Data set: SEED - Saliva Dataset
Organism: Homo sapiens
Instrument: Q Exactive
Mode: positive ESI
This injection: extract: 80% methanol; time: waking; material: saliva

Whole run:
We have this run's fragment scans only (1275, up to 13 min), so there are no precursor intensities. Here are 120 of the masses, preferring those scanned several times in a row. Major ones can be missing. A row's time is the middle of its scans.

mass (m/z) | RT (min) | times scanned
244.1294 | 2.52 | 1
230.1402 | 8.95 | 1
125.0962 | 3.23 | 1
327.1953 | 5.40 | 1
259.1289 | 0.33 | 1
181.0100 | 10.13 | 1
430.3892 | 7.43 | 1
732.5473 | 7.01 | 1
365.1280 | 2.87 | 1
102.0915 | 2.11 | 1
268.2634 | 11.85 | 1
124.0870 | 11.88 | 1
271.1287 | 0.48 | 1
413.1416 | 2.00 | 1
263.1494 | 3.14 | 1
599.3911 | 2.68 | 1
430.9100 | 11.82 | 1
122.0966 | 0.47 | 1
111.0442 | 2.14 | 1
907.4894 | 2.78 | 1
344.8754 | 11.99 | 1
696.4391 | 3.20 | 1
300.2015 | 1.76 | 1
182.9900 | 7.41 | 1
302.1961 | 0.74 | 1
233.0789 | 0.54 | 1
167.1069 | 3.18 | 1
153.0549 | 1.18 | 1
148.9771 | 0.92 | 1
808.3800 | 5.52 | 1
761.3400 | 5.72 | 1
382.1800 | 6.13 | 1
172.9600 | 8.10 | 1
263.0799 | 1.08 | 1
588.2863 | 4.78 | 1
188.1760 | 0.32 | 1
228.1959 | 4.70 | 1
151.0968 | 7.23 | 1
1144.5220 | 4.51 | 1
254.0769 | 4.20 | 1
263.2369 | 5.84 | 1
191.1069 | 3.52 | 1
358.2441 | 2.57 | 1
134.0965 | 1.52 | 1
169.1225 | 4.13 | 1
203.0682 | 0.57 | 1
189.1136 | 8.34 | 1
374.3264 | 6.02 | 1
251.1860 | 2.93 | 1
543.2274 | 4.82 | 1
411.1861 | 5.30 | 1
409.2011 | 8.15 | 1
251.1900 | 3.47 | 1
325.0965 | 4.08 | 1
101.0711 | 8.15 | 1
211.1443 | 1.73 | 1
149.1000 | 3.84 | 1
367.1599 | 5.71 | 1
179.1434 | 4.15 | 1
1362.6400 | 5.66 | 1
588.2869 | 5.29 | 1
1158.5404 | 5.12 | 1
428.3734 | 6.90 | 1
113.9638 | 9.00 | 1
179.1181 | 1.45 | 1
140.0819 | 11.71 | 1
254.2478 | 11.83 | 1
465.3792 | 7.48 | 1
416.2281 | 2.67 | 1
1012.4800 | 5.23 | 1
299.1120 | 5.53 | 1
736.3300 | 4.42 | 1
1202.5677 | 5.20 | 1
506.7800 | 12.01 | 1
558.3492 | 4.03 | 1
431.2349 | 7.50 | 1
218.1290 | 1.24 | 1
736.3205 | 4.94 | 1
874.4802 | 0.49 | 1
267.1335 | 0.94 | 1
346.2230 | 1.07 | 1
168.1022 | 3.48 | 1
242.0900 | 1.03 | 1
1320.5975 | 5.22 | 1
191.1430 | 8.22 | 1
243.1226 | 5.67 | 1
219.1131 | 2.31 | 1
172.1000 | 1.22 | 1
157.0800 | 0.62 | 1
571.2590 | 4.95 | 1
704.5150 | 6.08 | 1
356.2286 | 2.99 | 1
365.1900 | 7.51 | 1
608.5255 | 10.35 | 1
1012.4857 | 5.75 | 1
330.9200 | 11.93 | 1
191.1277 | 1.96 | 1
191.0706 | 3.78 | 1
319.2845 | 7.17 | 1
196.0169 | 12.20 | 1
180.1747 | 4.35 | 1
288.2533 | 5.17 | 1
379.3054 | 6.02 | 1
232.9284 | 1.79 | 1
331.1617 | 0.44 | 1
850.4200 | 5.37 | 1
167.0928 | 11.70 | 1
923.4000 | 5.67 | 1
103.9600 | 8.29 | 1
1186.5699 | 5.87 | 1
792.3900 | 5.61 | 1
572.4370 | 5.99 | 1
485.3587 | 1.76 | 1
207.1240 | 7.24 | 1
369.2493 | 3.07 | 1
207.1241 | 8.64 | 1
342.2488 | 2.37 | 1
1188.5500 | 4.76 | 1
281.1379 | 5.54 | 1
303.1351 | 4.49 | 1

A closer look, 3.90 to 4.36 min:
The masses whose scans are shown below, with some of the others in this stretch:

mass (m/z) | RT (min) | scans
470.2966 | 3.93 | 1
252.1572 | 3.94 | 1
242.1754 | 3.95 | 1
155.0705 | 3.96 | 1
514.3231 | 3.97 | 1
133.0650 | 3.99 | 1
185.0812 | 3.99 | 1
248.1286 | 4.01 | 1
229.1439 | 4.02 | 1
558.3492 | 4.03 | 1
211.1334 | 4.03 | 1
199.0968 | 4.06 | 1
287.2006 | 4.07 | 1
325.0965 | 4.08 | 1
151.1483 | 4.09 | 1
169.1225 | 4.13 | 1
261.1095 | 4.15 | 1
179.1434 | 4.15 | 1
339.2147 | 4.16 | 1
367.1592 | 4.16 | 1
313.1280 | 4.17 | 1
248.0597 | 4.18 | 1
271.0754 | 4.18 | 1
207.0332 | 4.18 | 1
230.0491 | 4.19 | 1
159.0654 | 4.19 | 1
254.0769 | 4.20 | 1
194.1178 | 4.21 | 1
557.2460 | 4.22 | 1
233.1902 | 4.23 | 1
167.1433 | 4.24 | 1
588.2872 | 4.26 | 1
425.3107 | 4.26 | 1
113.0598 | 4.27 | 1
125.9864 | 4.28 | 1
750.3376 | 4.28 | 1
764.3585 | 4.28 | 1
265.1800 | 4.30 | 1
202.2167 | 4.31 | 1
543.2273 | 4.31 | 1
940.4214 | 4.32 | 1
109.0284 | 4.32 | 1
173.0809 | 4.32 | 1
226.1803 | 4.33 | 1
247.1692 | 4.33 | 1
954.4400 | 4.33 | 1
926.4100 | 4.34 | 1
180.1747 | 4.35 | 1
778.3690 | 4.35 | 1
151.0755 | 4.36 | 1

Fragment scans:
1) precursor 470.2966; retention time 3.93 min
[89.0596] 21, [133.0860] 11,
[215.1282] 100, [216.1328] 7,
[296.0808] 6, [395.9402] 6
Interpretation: Likely formula C21H40O10 ([M+NH4]+, ion C21H44NO10+). This scan alone may not settle the call. Confidence 0.90.
Structure candidates for C21H40O10 [M+NH4]+, most likely first: O=C(O)CCCCCCCC(=O)OCCOCCOCCOCCOCCOCCO (in silico), p=0.17; not listed, p=0.83
Peaks: 89.0596 C4H9O2+; 133.0860 C6H13O3+; 215.1282 C11H19O4+

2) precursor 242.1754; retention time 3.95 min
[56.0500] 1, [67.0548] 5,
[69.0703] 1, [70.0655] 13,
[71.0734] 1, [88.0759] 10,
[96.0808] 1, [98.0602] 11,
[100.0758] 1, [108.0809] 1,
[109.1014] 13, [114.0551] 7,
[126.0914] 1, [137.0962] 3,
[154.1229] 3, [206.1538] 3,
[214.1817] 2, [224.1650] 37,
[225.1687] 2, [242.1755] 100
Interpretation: Ion formula C13H24NO3+; adduct and structure open. Confidence 1.00.
Peaks: 67.0548 C5H7+; 70.0655 C4H8N+; 88.0759 C4H10NO+; 98.0602 C5H8NO+; 109.1014 C8H13+; 114.0551 C5H8NO2+; 137.0962 C9H13O+; 154.1229 C9H16NO+ loss of C4H8O2; 206.1538 C13H20NO+ loss of 2 H2O; 224.1650 C13H22NO2+ loss of H2O; 242.1755 precursor

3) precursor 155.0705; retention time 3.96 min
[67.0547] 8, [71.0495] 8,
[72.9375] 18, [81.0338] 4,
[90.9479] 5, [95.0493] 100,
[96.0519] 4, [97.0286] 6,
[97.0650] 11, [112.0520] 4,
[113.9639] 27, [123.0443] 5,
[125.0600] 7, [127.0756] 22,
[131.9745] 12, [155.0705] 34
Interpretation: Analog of 3,4-Dimethoxy-5-hydroxybenzaldehyde (COc1cc(C=O)cc(O)c1OC); mass difference -27.9949, -CO. (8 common, 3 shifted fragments) So [M+H]+ of C8H10O3. The formula is firmer than the structure.
Peaks: 67.0547 C5H7+ loss of C3H4O3; 95.0493 C6H7O+ loss of C2H4O2; 97.0286 C5H5O2+ loss of C3H6O; 123.0443 C7H7O2+ loss of CH4O; 127.0756 C7H11O2+ loss of CO; 155.0705 precursor

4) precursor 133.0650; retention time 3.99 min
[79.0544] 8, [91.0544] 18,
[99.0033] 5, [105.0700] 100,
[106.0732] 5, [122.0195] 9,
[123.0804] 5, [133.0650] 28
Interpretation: Ion formula C9H9O+; adduct and structure open. Confidence 1.00.
Peaks: 79.0544 C6H7+ loss of C3H2O; 91.0544 C7H7+ loss of C2H2O; 105.0700 C8H9+ loss of CO; 133.0650 precursor

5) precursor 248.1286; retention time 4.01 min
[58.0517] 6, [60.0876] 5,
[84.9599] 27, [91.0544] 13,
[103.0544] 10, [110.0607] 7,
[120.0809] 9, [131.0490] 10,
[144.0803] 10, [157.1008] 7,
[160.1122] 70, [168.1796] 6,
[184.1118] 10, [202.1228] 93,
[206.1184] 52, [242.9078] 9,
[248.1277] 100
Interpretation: Likely formula C14H17NO3 ([M+H]+, ion C14H18NO3+). Confidence 0.96. Likely class: Carboxylic acids and derivatives.
Structure candidates for C14H17NO3 [M+H]+, most likely first: 2-(4-oxopent-2-en-2-ylamino)-3-phenylpropanoic acid, CC(=O)C=C(C)NC(Cc1ccccc1)C(=O)O, p=0.44; not listed, p=0.56
Peaks: 91.0544 C7H7+; 103.0544 C8H7+; 110.0607 C6H8NO+; 120.0809 C8H10N+; 131.0490 C9H7O+; 144.0803 C10H10N+; 157.1008 C12H13+ loss of C2H5NO3; 160.1122 C11H14N+ loss of C3H4O3; 184.1118 C13H14N+ loss of CH2O2 + H2O; 202.1228 C13H16NO+ loss of CH2O2; 206.1184 C12H16NO2+ loss of C2H2O; 248.1277 precursor

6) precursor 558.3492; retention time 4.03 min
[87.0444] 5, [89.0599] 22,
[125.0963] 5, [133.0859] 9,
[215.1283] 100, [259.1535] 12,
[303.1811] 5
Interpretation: Likely formula C25H48O12 ([M+NH4]+, ion C25H52NO12+). Confidence 0.98.
Structure candidates for C25H48O12 [M+NH4]+, most likely first: O=C(O)CCCCCCCC(=O)OCCOCCOCCOCCOCCOCCOCCOCCO (in silico), p=0.13; O=C(CCCCCCCC(=O)OCCOCCOCCOCCO)OCCOCCOCCOCCO (in silico), p=0.09; not listed, p=0.78
Peaks: 87.0444 C4H7O2+; 89.0599 C4H9O2+; 125.0963 C8H13O+; 133.0859 C6H13O3+; 215.1283 C11H19O4+; 259.1535 C13H23O5+; 303.1811 C15H27O6+

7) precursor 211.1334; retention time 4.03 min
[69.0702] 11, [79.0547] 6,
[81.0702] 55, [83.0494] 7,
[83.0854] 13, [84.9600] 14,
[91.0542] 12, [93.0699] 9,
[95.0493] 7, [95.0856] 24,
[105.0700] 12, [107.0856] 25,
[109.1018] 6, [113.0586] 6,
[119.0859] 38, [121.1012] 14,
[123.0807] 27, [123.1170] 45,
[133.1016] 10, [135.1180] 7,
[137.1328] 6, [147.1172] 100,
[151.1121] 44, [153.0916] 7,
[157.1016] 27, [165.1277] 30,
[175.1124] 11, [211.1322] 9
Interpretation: Ion formula C12H19O3+; adduct and structure open. Confidence 1.00.
Peaks: 69.0702 C5H9+; 79.0547 C6H7+; 81.0702 C6H9+; 83.0494 C5H7O+; 83.0854 C6H11+; 91.0542 C7H7+; 93.0699 C7H9+; 95.0493 C6H7O+; 95.0856 C7H11+; 105.0700 C8H9+; 107.0856 C8H11+; 109.1018 C8H13+; 119.0859 C9H11+ loss of C3H8O3; 121.1012 C9H13+ loss of C3H6O3; 123.0807 C8H11O+ loss of C4H8O2; 123.1170 C9H15+ loss of C3H4O3; 133.1016 C10H13+ loss of C2H6O3; 135.1180 C10H15+ loss of C2H4O3; 137.1328 C10H17+ loss of C2H2O3; 147.1172 C11H15+ loss of CH2O2 + H2O; 151.1121 C10H15O+ loss of C2H4O2; 153.0916 C9H13O2+ loss of C3H6O; 157.1016 C12H13+ loss of 3 H2O; 165.1277 C11H17O+ loss of CH2O2; 175.1124 C12H15O+ loss of 2 H2O; 211.1322 precursor

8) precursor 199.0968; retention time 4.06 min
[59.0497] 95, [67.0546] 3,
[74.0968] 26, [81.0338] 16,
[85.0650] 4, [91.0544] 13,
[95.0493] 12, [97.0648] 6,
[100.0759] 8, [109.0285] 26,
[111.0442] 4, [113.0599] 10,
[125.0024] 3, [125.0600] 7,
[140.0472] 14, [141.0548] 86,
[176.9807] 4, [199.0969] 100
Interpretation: Ion formula C10H15O4+; adduct and structure open. Confidence 0.99.
Peaks: 59.0497 C3H7O+; 81.0338 C5H5O+; 91.0544 C7H7+; 95.0493 C6H7O+; 97.0648 C6H9O+; 109.0285 C6H5O2+ loss of C4H10O2; 113.0599 C6H9O2+ loss of C4H6O2; 125.0600 C7H9O2+ loss of C3H6O2; 140.0472 C7H8O3+•; 141.0548 C7H9O3+ loss of C3H6O; 199.0969 precursor

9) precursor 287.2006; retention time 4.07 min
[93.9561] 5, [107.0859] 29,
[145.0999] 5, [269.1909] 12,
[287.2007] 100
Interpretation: Ion formula C19H27O2+; adduct and structure open. Confidence 1.00. Likely class: Steroids and steroid derivatives.
Structure candidates for C19H26O2 [M+H]+, most likely first: 1 androstenedione, CC12CCC3C(CCC4CC(=O)C=CC43C)C1CCC2=O, p=0.19; CC12CCC=CC1=CC(=O)C1C2CCC2(C)C(O)CCC12, p=0.10; CC12CC(=O)C3C(CCC4CC=CCC43C)C1CCC2=O, p=0.10; not listed, p=0.61
Peaks: 107.0859 C8H11+; 269.1909 C19H25O+ loss of H2O; 287.2007 precursor

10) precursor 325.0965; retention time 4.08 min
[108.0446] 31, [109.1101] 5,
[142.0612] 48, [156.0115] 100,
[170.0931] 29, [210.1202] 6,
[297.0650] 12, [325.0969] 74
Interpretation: Likely formula C13H16N4O4S ([M+H]+, ion C13H17N4O4S+). Confidence 0.99. Likely class: Benzene and substituted derivatives.
Structure candidates for C13H16N4O4S [M+H]+, most likely first: CCOc1nc(NS(=O)(=O)c2ccc(N)cc2)cc(OC)n1 (in silico), p=0.09; CCOc1cc(NS(=O)(=O)c2ccc(N)cc2)nc(OC)n1 (in silico), p=0.05; CCOc1cc(OC)nc(NS(=O)(=O)c2ccc(N)cc2)n1 (in silico), p=0.03; not listed, p=0.83
Peaks: 108.0446 C6H6NO+; 142.0612 C5H8N3O2+; 156.0115 C6H6NO2S+; 170.0931 C7H12N3O2+; 297.0650 C11H13N4O4S+ loss of C2H4; 325.0969 precursor

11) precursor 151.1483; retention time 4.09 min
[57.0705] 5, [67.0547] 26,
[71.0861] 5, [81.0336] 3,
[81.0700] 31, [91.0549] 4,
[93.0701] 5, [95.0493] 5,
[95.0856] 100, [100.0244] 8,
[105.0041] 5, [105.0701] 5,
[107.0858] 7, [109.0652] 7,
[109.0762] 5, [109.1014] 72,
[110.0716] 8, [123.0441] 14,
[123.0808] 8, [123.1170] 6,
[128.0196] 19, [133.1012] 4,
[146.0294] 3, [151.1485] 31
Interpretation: Ion formula C11H19+; adduct and structure open. Confidence 1.00.
Peaks: 57.0705 C4H9+ loss of C7H10; 67.0547 C5H7+ loss of C6H12; 71.0861 C5H11+ loss of C6H8; 81.0700 C6H9+ loss of C5H10; 93.0701 C7H9+ loss of C4H10; 95.0856 C7H11+ loss of C4H8; 107.0858 C8H11+ loss of C3H8; 109.1014 C8H13+ loss of C3H6; 123.1170 C9H15+ loss of C2H4; 151.1485 precursor

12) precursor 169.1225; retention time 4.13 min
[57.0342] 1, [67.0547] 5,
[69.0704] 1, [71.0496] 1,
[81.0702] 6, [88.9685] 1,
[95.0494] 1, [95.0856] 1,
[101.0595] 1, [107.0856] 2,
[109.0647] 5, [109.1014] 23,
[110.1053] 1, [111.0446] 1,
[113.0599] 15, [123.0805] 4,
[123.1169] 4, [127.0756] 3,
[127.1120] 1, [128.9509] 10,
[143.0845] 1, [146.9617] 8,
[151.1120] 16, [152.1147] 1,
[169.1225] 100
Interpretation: Likely formula C10H16O2 ([M+H]+, ion C10H17O2+). Confidence 0.95.
Peaks: 57.0342 C3H5O+; 67.0547 C5H7+; 69.0704 C5H9+; 81.0702 C6H9+ loss of C4H8O2; 95.0494 C6H7O+ loss of C4H10O; 107.0856 C8H11+ loss of C2H6O2; 109.0647 C7H9O+ loss of C3H8O; 109.1014 C8H13+ loss of C2H4O2; 113.0599 C6H9O2+ loss of C4H8; 123.0805 C8H11O+ loss of C2H6O; 123.1169 C9H15+ loss of CH2O2; 127.0756 C7H11O2+ loss of C3H6; 127.1120 C8H15O+ loss of C2H2O; 151.1120 C10H15O+ loss of H2O; 169.1225 precursor

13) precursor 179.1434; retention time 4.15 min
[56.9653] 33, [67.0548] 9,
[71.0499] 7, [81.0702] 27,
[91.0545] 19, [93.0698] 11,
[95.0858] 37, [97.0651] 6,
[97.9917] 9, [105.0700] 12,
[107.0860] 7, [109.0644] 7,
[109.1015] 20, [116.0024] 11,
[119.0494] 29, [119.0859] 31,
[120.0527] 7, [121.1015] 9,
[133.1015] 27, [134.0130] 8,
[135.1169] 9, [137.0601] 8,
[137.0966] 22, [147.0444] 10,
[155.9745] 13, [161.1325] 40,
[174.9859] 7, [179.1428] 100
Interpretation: Ion formula C12H19O+; adduct and structure open. Confidence 1.00.
Peaks: 67.0548 C5H7+; 71.0499 C4H7O+; 81.0702 C6H9+ loss of C6H10O; 91.0545 C7H7+ loss of C5H12O; 93.0698 C7H9+ loss of C5H10O; 95.0858 C7H11+ loss of C5H8O; 97.0651 C6H9O+ loss of C6H10; 105.0700 C8H9+ loss of C4H10O; 107.0860 C8H11+ loss of C4H8O; 109.0644 C7H9O+ loss of C5H10; 109.1015 C8H13+ loss of C4H6O; 119.0859 C9H11+ loss of C3H8O; 121.1015 C9H13+ loss of C3H6O; 133.1015 C10H13+ loss of C2H6O; 135.1169 C10H15+ loss of C2H4O; 137.0966 C9H13O+ loss of C3H6; 161.1325 C12H17+ loss of H2O; 179.1428 precursor

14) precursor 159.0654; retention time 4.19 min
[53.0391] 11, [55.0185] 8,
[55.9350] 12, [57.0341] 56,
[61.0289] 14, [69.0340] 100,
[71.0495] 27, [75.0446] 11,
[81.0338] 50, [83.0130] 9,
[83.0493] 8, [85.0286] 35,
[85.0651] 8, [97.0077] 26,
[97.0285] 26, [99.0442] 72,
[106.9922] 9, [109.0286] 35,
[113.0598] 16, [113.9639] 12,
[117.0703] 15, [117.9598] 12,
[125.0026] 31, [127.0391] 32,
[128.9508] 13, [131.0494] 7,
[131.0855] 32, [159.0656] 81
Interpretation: Ion formula C7H11O4+; adduct and structure open. Confidence 1.00.
Peaks: 53.0391 C4H5+; 55.0185 C3H3O+; 57.0341 C3H5O+; 61.0289 C2H5O2+ loss of C5H6O2; 69.0340 C4H5O+ loss of C3H6O3; 71.0495 C4H7O+ loss of C3H4O3; 75.0446 C3H7O2+ loss of C4H4O2; 81.0338 C5H5O+ loss of C2H6O3; 83.0130 C4H3O2+ loss of C3H8O2; 83.0493 C5H7O+ loss of C2H4O3; 85.0286 C4H5O2+ loss of C3H6O2; 85.0651 C5H9O+ loss of C2H2O3; 97.0285 C5H5O2+ loss of C2H6O2; 99.0442 C5H7O2+ loss of C2H4O2; 109.0286 C6H5O2+; 113.0598 C6H9O2+ loss of CH2O2; 127.0391 C6H7O3+ loss of CH4O; 159.0656 precursor

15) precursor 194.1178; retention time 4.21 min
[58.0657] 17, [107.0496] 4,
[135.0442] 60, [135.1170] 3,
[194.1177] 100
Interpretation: Ion formula C11H16NO2+; adduct and structure open. Confidence 1.00.
Peaks: 58.0657 C3H8N+; 107.0496 C7H7O+ loss of C4H9NO; 135.0442 C8H7O2+ loss of C3H9N; 135.1170 C10H15+ loss of CHNO2; 194.1177 precursor

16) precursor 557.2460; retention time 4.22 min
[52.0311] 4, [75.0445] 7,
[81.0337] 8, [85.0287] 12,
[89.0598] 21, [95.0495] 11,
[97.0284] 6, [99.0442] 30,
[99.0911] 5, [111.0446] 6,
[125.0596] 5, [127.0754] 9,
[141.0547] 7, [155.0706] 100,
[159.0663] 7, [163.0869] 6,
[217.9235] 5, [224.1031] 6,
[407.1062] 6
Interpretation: Ion formula C23H41O15+; adduct and structure open. Confidence 0.97.
Peaks: 75.0445 C3H7O2+; 81.0337 C5H5O+; 85.0287 C4H5O2+; 89.0598 C4H9O2+; 95.0495 C6H7O+; 97.0284 C5H5O2+; 99.0442 C5H7O2+; 111.0446 C6H7O2+; 125.0596 C7H9O2+; 127.0754 C7H11O2+; 141.0547 C7H9O3+; 155.0706 C8H11O3+; 159.0663 C7H11O4+

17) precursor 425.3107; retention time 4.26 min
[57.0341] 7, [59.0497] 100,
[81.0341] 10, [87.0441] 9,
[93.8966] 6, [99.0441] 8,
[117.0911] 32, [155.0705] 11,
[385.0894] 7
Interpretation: PPG (7), CC(O)COC(C)COC(C)COC(C)COC(C)COC(C)COC(C)CO; C21H44O8, [M+H]+. No standard was run. Confidence 0.94. Likely class: Organooxygen compounds.
Structure candidates for C21H44O8 [M+H]+, most likely first: PPG (7), CC(O)COC(C)COC(C)COC(C)COC(C)COC(C)COC(C)CO, p=0.94; not listed, p=0.06
Peaks: 57.0341 C3H5O+; 59.0497 C3H7O+; 81.0341 C5H5O+; 87.0441 C4H7O2+; 99.0441 C5H7O2+; 117.0911 C6H13O2+; 155.0705 C8H11O3+

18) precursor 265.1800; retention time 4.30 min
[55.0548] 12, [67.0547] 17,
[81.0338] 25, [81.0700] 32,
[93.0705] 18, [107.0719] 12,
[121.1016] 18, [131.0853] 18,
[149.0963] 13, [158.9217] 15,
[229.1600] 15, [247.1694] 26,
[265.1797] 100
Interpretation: Ion formula C16H25O3+; adduct and structure open. Confidence 1.00.
Peaks: 55.0548 C4H7+; 67.0547 C5H7+; 81.0338 C5H5O+; 81.0700 C6H9+; 93.0705 C7H9+; 121.1016 C9H13+; 131.0853 C10H11+; 149.0963 C10H13O+; 229.1600 C16H21O+ loss of 2 H2O; 247.1694 C16H23O2+ loss of H2O; 265.1797 precursor

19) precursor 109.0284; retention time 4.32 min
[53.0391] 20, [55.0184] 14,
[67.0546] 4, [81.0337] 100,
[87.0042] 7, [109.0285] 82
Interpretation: Ion formula C6H5O2+; adduct and structure open. Confidence 1.00.
Peaks: 53.0391 C4H5+ loss of C2O2; 55.0184 C3H3O+ loss of C3H2O; 81.0337 C5H5O+ loss of CO; 109.0285 precursor

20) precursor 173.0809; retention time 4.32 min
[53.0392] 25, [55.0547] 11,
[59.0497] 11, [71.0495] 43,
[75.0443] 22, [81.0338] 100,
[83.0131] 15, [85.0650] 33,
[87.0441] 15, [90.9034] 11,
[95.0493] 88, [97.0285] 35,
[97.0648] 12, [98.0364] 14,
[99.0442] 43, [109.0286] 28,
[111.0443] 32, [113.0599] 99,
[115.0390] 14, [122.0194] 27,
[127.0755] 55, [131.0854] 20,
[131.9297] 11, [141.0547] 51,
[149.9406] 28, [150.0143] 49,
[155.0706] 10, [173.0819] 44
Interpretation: Ion formula C8H13O4+; adduct and structure open. Confidence 1.00.
Peaks: 53.0392 C4H5+; 55.0547 C4H7+; 59.0497 C3H7O+; 71.0495 C4H7O+; 75.0443 C3H7O2+ loss of C5H6O2; 81.0338 C5H5O+ loss of C3H8O3; 83.0131 C4H3O2+ loss of C4H10O2; 85.0650 C5H9O+ loss of C3H4O3; 87.0441 C4H7O2+ loss of C4H6O2; 95.0493 C6H7O+ loss of C2H6O3; 97.0285 C5H5O2+ loss of C3H8O2; 97.0648 C6H9O+ loss of C2H4O3; 99.0442 C5H7O2+ loss of C3H6O2; 109.0286 C6H5O2+; 111.0443 C6H7O2+ loss of C2H6O2; 113.0599 C6H9O2+ loss of C2H4O2; 115.0390 C5H7O3+ loss of C3H6O; 127.0755 C7H11O2+ loss of CH2O2; 141.0547 C7H9O3+ loss of CH4O; 155.0706 C8H11O3+ loss of H2O; 173.0819 precursor

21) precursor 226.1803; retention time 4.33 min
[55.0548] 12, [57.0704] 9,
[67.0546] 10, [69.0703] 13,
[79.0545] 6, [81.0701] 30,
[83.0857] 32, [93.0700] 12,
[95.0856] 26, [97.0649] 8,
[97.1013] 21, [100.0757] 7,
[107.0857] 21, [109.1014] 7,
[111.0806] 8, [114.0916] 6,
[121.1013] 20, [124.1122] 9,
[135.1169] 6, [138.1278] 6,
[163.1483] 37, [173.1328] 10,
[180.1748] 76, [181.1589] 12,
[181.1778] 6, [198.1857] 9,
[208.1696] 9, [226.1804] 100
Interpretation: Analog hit: FA 13:1;O2 | [M+H-H2O]+ | delta -0.9840 | +HN -O. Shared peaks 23, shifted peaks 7. That gives C13H24NO2+. Suggests O replaced by NH (such as acid to amide). Treat the relationship as a lead only.
Peaks: 55.0548 C4H7+; 57.0704 C4H9+; 67.0546 C5H7+; 69.0703 C5H9+; 79.0545 C6H7+; 81.0701 C6H9+; 83.0857 C6H11+; 93.0700 C7H9+; 95.0856 C7H11+; 97.0649 C6H9O+; 97.1013 C7H13+; 100.0757 C5H10NO+; 107.0857 C8H11+; 109.1014 C8H13+; 111.0806 C7H11O+; 114.0916 C6H12NO+; 121.1013 C9H13+; 124.1122 C8H14N+; 135.1169 C10H15+ loss of C3H9NO2; 138.1278 C9H16N+ loss of C4H8O2; 163.1483 C12H19+ loss of CH5NO2; 180.1748 C12H22N+ loss of CH2O2; 181.1589 C12H21O+ loss of CH3NO; 226.1804 precursor

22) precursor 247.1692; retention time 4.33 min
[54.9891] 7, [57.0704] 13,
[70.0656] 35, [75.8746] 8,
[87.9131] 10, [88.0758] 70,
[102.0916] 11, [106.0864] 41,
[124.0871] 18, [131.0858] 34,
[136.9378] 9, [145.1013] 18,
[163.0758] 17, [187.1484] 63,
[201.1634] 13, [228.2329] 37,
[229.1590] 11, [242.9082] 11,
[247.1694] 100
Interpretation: Losses from the precursor: H2O to 229.1590, CH2O2 to 201.1634, C2H4O2 to 187.1484. Fragments with one fitting formula: 145.1013 C11H13+, 131.0858 C10H11+, 70.0656 C4H8N+, 57.0704 C4H9+. Often a marker: 70.0656 (proline immonium); isomers are possible. No formula scored well. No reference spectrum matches.

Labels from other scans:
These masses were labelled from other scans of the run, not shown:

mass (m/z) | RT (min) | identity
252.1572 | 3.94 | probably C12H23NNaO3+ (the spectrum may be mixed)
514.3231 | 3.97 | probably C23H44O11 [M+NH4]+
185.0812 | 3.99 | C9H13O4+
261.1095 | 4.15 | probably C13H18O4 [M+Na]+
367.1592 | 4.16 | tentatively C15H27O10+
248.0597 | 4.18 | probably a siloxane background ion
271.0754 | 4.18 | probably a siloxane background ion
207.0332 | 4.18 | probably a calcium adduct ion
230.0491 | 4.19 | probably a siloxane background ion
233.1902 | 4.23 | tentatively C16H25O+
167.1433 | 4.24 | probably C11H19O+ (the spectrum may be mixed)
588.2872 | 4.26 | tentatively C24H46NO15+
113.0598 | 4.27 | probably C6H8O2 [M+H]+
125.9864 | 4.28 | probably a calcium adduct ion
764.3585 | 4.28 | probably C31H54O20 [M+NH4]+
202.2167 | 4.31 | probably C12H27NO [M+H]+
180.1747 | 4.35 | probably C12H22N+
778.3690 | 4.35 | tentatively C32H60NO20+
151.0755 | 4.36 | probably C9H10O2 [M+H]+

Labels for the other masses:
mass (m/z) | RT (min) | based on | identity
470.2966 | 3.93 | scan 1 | probably C21H40O10 [M+NH4]+
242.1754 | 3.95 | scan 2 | C13H24NO3+
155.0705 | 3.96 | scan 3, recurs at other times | probably C8H10O3 [M+H]+ (perhaps background, or a peak's tail)
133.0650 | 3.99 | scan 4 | C9H9O+
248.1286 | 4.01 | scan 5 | probably C14H17NO3 [M+H]+
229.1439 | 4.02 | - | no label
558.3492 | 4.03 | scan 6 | probably C25H48O12 [M+NH4]+
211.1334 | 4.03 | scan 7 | C12H19O3+
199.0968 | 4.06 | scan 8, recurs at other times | C10H15O4+ (perhaps background, or a peak's tail)
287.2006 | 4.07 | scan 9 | C19H27O2+
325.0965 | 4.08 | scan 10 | probably C13H16N4O4S [M+H]+
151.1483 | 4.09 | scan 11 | C11H19+
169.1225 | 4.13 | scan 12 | probably C10H16O2 [M+H]+
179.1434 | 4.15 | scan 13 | C12H19O+
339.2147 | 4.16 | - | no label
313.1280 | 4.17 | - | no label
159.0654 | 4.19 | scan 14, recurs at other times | C7H11O4+ (perhaps background, or a peak's tail)
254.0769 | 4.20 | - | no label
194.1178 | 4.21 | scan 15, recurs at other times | C11H16NO2+ (perhaps background, or a peak's tail)
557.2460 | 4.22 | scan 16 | C23H41O15+
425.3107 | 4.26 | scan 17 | PPG (7), C21H44O8 [M+H]+, usually a lab contaminant
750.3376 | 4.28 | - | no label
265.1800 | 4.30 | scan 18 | C16H25O3+
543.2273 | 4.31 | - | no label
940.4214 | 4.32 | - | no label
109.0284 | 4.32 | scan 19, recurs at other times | C6H5O2+ (perhaps background, or a peak's tail)
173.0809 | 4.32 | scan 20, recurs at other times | C8H13O4+ (perhaps background, or a peak's tail)
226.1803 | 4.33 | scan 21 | C13H24NO2+
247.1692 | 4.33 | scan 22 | no label
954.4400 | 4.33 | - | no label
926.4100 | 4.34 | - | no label